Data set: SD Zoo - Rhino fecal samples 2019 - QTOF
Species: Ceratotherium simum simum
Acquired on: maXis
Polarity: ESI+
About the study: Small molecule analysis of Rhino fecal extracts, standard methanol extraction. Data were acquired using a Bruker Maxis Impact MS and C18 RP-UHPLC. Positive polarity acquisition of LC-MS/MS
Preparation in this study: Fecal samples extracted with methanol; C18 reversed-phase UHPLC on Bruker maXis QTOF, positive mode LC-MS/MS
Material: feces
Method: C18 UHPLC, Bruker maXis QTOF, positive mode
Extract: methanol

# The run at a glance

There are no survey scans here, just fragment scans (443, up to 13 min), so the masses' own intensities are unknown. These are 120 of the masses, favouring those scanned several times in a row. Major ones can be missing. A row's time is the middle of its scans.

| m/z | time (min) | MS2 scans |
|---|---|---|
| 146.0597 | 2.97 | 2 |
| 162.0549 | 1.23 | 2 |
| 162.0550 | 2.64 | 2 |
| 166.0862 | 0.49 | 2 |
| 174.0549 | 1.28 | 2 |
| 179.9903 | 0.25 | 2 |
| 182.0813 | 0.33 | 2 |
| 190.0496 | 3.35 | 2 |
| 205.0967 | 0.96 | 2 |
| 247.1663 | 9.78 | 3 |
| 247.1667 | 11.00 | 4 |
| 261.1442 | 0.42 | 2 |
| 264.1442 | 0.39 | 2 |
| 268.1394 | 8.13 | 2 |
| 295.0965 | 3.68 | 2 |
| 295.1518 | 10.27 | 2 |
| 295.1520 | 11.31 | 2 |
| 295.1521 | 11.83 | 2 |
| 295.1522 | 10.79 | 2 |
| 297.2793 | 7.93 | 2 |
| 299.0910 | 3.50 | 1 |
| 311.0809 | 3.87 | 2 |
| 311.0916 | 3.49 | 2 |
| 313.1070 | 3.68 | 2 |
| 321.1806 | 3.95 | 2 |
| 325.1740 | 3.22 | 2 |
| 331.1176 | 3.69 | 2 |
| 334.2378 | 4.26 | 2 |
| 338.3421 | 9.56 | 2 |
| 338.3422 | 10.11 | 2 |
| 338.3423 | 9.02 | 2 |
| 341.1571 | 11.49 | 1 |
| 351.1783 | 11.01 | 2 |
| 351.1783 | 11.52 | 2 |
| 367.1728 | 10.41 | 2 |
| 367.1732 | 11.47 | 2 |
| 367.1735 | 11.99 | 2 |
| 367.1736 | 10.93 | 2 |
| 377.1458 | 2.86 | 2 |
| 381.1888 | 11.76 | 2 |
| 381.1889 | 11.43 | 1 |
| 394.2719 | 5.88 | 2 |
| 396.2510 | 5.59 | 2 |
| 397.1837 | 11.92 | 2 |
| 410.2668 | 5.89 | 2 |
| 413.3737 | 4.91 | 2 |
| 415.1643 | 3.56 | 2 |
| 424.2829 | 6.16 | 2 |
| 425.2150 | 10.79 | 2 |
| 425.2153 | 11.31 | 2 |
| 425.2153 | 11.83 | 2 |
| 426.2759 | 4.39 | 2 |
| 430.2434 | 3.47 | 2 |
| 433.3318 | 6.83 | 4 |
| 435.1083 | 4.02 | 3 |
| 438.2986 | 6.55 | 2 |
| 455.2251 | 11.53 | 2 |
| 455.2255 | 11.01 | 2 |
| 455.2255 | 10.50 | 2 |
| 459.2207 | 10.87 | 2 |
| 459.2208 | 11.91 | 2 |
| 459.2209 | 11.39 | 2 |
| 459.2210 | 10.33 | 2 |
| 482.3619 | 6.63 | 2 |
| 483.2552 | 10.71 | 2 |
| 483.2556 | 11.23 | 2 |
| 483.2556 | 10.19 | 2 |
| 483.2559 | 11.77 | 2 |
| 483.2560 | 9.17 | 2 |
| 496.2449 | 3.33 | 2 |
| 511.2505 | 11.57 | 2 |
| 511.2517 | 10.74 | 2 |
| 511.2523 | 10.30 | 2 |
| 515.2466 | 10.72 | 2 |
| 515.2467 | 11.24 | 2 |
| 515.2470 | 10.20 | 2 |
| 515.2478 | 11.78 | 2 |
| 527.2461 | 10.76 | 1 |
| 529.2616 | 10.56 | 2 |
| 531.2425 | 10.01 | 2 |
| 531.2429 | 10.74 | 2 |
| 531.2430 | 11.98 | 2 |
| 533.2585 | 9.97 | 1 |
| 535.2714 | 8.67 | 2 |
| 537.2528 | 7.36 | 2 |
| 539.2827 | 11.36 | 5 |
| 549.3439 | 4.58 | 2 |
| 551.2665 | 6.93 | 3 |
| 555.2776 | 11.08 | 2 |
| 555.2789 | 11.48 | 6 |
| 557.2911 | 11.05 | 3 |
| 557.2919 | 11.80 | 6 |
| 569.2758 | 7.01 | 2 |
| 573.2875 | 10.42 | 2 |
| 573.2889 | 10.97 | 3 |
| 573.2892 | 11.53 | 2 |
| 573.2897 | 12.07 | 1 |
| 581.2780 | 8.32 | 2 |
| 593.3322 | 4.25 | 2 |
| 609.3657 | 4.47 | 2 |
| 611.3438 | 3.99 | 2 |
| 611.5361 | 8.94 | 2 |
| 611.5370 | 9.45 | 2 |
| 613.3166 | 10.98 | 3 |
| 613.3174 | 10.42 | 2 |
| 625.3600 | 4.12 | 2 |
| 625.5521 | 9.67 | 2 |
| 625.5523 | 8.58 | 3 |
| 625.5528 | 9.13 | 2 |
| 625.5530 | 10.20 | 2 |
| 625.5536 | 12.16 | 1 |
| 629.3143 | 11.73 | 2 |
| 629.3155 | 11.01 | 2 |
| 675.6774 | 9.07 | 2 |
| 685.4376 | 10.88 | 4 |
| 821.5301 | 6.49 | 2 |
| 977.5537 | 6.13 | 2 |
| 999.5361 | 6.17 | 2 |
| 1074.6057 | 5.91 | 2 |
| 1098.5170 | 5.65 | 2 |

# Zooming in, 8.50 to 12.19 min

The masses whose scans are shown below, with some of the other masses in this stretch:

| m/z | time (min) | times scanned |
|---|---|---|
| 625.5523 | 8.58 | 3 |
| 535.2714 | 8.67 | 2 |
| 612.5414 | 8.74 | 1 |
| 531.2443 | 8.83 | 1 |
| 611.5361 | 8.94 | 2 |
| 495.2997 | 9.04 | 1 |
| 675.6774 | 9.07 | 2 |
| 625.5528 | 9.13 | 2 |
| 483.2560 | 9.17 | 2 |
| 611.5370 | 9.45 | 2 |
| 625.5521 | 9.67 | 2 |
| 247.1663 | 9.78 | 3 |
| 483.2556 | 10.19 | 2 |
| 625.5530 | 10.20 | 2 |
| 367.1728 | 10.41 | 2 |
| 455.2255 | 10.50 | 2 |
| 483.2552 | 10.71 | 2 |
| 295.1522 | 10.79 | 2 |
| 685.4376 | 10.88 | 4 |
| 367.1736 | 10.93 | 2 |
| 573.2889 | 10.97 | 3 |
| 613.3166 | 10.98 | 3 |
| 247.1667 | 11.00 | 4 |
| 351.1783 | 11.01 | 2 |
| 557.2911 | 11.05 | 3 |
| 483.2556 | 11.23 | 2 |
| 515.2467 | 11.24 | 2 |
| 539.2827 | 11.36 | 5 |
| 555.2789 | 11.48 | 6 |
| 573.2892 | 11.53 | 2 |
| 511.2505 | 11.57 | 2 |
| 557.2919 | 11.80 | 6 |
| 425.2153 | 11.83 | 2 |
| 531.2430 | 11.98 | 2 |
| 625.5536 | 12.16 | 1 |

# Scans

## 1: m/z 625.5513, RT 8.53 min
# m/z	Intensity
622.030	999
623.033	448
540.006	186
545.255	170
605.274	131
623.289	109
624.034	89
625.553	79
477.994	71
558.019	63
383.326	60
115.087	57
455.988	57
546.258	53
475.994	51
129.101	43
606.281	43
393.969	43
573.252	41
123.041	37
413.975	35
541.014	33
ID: Composition C37H73N2O5+; not identified further. Some main peaks are unassigned, so the spectrum may be mixed.

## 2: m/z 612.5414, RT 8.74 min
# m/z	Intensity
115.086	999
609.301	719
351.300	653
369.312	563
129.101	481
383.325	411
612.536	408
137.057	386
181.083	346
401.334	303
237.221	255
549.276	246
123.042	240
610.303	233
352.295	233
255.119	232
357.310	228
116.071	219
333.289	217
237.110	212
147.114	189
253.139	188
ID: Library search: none. No formula scored well. Small ions: 116.071 C5H10NO2+, 115.086 C5H11N2O+.

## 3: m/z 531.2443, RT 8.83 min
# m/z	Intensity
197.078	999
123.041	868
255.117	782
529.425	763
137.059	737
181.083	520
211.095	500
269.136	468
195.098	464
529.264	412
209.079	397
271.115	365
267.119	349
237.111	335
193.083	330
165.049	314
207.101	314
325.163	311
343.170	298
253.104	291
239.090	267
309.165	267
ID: Tentative composition C25H39O12+. A better scan would help confirm this. Some main peaks are unassigned, so the spectrum may be mixed.

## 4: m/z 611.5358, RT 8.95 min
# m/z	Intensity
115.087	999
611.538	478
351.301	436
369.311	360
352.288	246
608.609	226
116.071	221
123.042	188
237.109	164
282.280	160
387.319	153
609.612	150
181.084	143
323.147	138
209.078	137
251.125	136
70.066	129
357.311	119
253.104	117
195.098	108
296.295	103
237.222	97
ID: C36H71N2O5+; most likely C36H70N2O5 as [M+H]+. No structure assigned.
Candidates for C36H70N2O5 [M+H]+, with the chance of each:
  NAOrn 15:0/16:0, CCCCCCCCCCCCCCC(=O)OC(CCCCCCCC)CCCCCCC(=O)NC(CCCN)C(=O)O 0.14
  CCCCCCCCCCCCCC(=O)OC(CCCCCCCC)CCCCCCCC(=O)NC(CCCN)C(=O)O 0.13
  5-amino-2-(9-decanoyloxyhenicosanoylamino)pentanoic acid, CCCCCCCCCCCCC(CCCCCCCC(=O)NC(CCCN)C(=O)O)OC(=O)CCCCCCCCC 0.09
  5-amino-2-(9-undecanoyloxyicosanoylamino)pentanoic acid, CCCCCCCCCCCC(CCCCCCCC(=O)NC(CCCN)C(=O)O)OC(=O)CCCCCCCCCC 0.08
  5-amino-2-(9-dodecanoyloxynonadecanoylamino)pentanoic acid, CCCCCCCCCCCC(=O)OC(CCCCCCCCCC)CCCCCCCC(=O)NC(CCCN)C(=O)O 0.06
  none of these 0.50
Peak formulas, by exact mass:
  115.087 = C5H11N2O+
  116.071 = C5H10NO2+
  237.222 = C16H29O+
  282.280 = C18H36NO+
  296.295 = C19H38NO+
  351.301 = C21H39N2O2+
  357.311 = C20H41N2O3+
  369.311 = C21H41N2O3+
  611.538 = C36H71N2O5+ (precursor)

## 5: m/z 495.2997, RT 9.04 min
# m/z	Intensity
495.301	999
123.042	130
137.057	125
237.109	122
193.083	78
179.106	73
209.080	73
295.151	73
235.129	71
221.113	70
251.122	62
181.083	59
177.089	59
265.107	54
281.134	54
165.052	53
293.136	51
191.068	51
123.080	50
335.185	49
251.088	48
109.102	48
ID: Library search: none. No formula scored well. Small ions: 109.102 C8H13+.

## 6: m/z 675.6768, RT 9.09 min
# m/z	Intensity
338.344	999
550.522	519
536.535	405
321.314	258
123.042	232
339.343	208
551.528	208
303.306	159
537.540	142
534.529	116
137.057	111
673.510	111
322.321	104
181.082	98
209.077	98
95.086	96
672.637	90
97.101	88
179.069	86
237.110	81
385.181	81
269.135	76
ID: Tentative composition C44H87N2O2+. A better scan would help confirm this.

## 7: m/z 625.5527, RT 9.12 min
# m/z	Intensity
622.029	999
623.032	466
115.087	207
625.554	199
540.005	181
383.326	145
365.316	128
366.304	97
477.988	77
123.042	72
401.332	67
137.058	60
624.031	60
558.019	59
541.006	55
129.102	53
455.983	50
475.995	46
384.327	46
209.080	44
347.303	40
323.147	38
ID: Composition C37H73N2O5+; not identified further. Some main peaks are unassigned, so the spectrum may be mixed.

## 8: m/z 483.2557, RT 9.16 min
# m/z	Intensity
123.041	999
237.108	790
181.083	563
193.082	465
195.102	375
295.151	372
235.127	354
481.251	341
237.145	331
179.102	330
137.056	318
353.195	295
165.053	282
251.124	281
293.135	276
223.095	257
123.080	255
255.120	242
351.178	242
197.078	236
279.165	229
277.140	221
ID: Tentative composition C23H40NaO9+. A better scan would help confirm this.
Peak formulas, by exact mass:
  123.080 = C8H11O+
  165.053 = C7H10NaO3+
  223.095 = C10H16NaO4+
  237.145 = C12H22NaO3+
  277.140 = C14H22NaO4+
  293.135 = C14H22NaO5+ (loss of C9H18O4)
  351.178 = C17H28NaO6+ (loss of C6H12O3)

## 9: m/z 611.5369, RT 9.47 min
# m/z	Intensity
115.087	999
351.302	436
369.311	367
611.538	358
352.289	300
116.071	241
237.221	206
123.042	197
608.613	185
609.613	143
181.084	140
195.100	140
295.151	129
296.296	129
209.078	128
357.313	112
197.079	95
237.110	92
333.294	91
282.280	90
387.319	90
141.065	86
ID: Likely NAOrn 15:0/16:0, CCCCCCCCCCCCCCC(=O)OC(CCCCCCCC)CCCCCCC(=O)NC(CCCN)C(=O)O or a close isomer (C36H70N2O5, [M+H]+). Class: Carboxylic acids and derivatives.
Candidates for C36H70N2O5 [M+H]+, with the chance of each:
  NAOrn 15:0/16:0, CCCCCCCCCCCCCCC(=O)OC(CCCCCCCC)CCCCCCC(=O)NC(CCCN)C(=O)O 0.14
  CCCCCCCCCCCCCC(=O)OC(CCCCCCCC)CCCCCCCC(=O)NC(CCCN)C(=O)O 0.12
  5-amino-2-(9-decanoyloxyhenicosanoylamino)pentanoic acid, CCCCCCCCCCCCC(CCCCCCCC(=O)NC(CCCN)C(=O)O)OC(=O)CCCCCCCCC 0.10
  5-amino-2-(9-undecanoyloxyicosanoylamino)pentanoic acid, CCCCCCCCCCCC(CCCCCCCC(=O)NC(CCCN)C(=O)O)OC(=O)CCCCCCCCCC 0.09
  5-amino-2-(9-dodecanoyloxynonadecanoylamino)pentanoic acid, CCCCCCCCCCCC(=O)OC(CCCCCCCCCC)CCCCCCCC(=O)NC(CCCN)C(=O)O 0.06
  none of these 0.49
Peak formulas, by exact mass:
  115.087 = C5H11N2O+
  116.071 = C5H10NO2+
  141.065 = C6H9N2O2+
  237.221 = C16H29O+
  282.280 = C18H36NO+
  296.296 = C19H38NO+
  351.302 = C21H39N2O2+
  369.311 = C21H41N2O3+
  611.538 = C36H71N2O5+ (precursor)

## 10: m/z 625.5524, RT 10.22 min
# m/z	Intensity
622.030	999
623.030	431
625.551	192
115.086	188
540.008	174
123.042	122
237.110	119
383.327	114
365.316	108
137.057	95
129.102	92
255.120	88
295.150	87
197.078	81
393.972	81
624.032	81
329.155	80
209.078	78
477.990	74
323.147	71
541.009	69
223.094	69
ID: Composition C37H73N2O5+; not identified further. Some main peaks are unassigned, so the spectrum may be mixed.

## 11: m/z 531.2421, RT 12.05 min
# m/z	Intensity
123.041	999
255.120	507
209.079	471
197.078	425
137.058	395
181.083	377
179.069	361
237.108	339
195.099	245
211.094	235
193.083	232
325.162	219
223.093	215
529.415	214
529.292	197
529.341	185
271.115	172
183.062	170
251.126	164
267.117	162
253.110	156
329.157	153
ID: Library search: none. Candidate ion formulas, none certain: C23H40NaO12+, score 0.08.

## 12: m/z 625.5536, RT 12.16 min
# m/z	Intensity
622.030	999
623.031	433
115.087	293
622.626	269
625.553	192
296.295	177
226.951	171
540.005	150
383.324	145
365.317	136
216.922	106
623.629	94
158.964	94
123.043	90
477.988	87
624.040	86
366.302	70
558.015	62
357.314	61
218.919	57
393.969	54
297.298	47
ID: Composition C37H73N2O5+; not identified further. Some main peaks are unassigned, so the spectrum may be mixed.

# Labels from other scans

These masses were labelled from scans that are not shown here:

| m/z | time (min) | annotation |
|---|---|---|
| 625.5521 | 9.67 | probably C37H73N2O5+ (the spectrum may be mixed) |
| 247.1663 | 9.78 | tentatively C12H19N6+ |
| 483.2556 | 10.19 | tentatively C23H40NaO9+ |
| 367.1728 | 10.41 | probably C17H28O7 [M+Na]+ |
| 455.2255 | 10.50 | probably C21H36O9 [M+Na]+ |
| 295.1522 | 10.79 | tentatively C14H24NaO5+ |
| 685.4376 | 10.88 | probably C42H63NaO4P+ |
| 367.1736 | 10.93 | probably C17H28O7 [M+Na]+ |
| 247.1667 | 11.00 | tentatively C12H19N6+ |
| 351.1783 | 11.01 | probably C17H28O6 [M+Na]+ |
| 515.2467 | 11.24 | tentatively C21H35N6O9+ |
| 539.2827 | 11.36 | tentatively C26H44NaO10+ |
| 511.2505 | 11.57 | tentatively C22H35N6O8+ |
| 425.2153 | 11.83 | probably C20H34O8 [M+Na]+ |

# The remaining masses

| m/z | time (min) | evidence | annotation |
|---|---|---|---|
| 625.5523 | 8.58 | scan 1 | probably C37H73N2O5+ (the spectrum may be mixed) |
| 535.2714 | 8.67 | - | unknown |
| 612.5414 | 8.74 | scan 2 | unknown |
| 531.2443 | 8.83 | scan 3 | tentatively C25H39O12+ (the spectrum may be mixed) |
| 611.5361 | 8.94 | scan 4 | probably C36H70N2O5 [M+H]+ |
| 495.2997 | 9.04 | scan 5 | unknown |
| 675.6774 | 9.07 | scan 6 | tentatively C44H87N2O2+ |
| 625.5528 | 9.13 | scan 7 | probably C37H73N2O5+ (the spectrum may be mixed) |
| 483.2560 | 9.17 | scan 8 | tentatively C23H40NaO9+ |
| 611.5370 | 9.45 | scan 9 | likely NAOrn 15:0/16:0 or an isomer, C36H70N2O5 [M+H]+ |
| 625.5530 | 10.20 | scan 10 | probably C37H73N2O5+ (the spectrum may be mixed) |
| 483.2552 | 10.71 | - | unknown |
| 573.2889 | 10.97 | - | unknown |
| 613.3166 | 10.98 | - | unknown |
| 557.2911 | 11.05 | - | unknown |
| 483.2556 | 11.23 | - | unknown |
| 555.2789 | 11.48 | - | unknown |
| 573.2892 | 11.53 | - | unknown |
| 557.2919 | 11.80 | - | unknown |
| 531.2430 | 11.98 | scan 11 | unknown |
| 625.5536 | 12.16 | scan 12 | probably C37H73N2O5+ (the spectrum may be mixed) |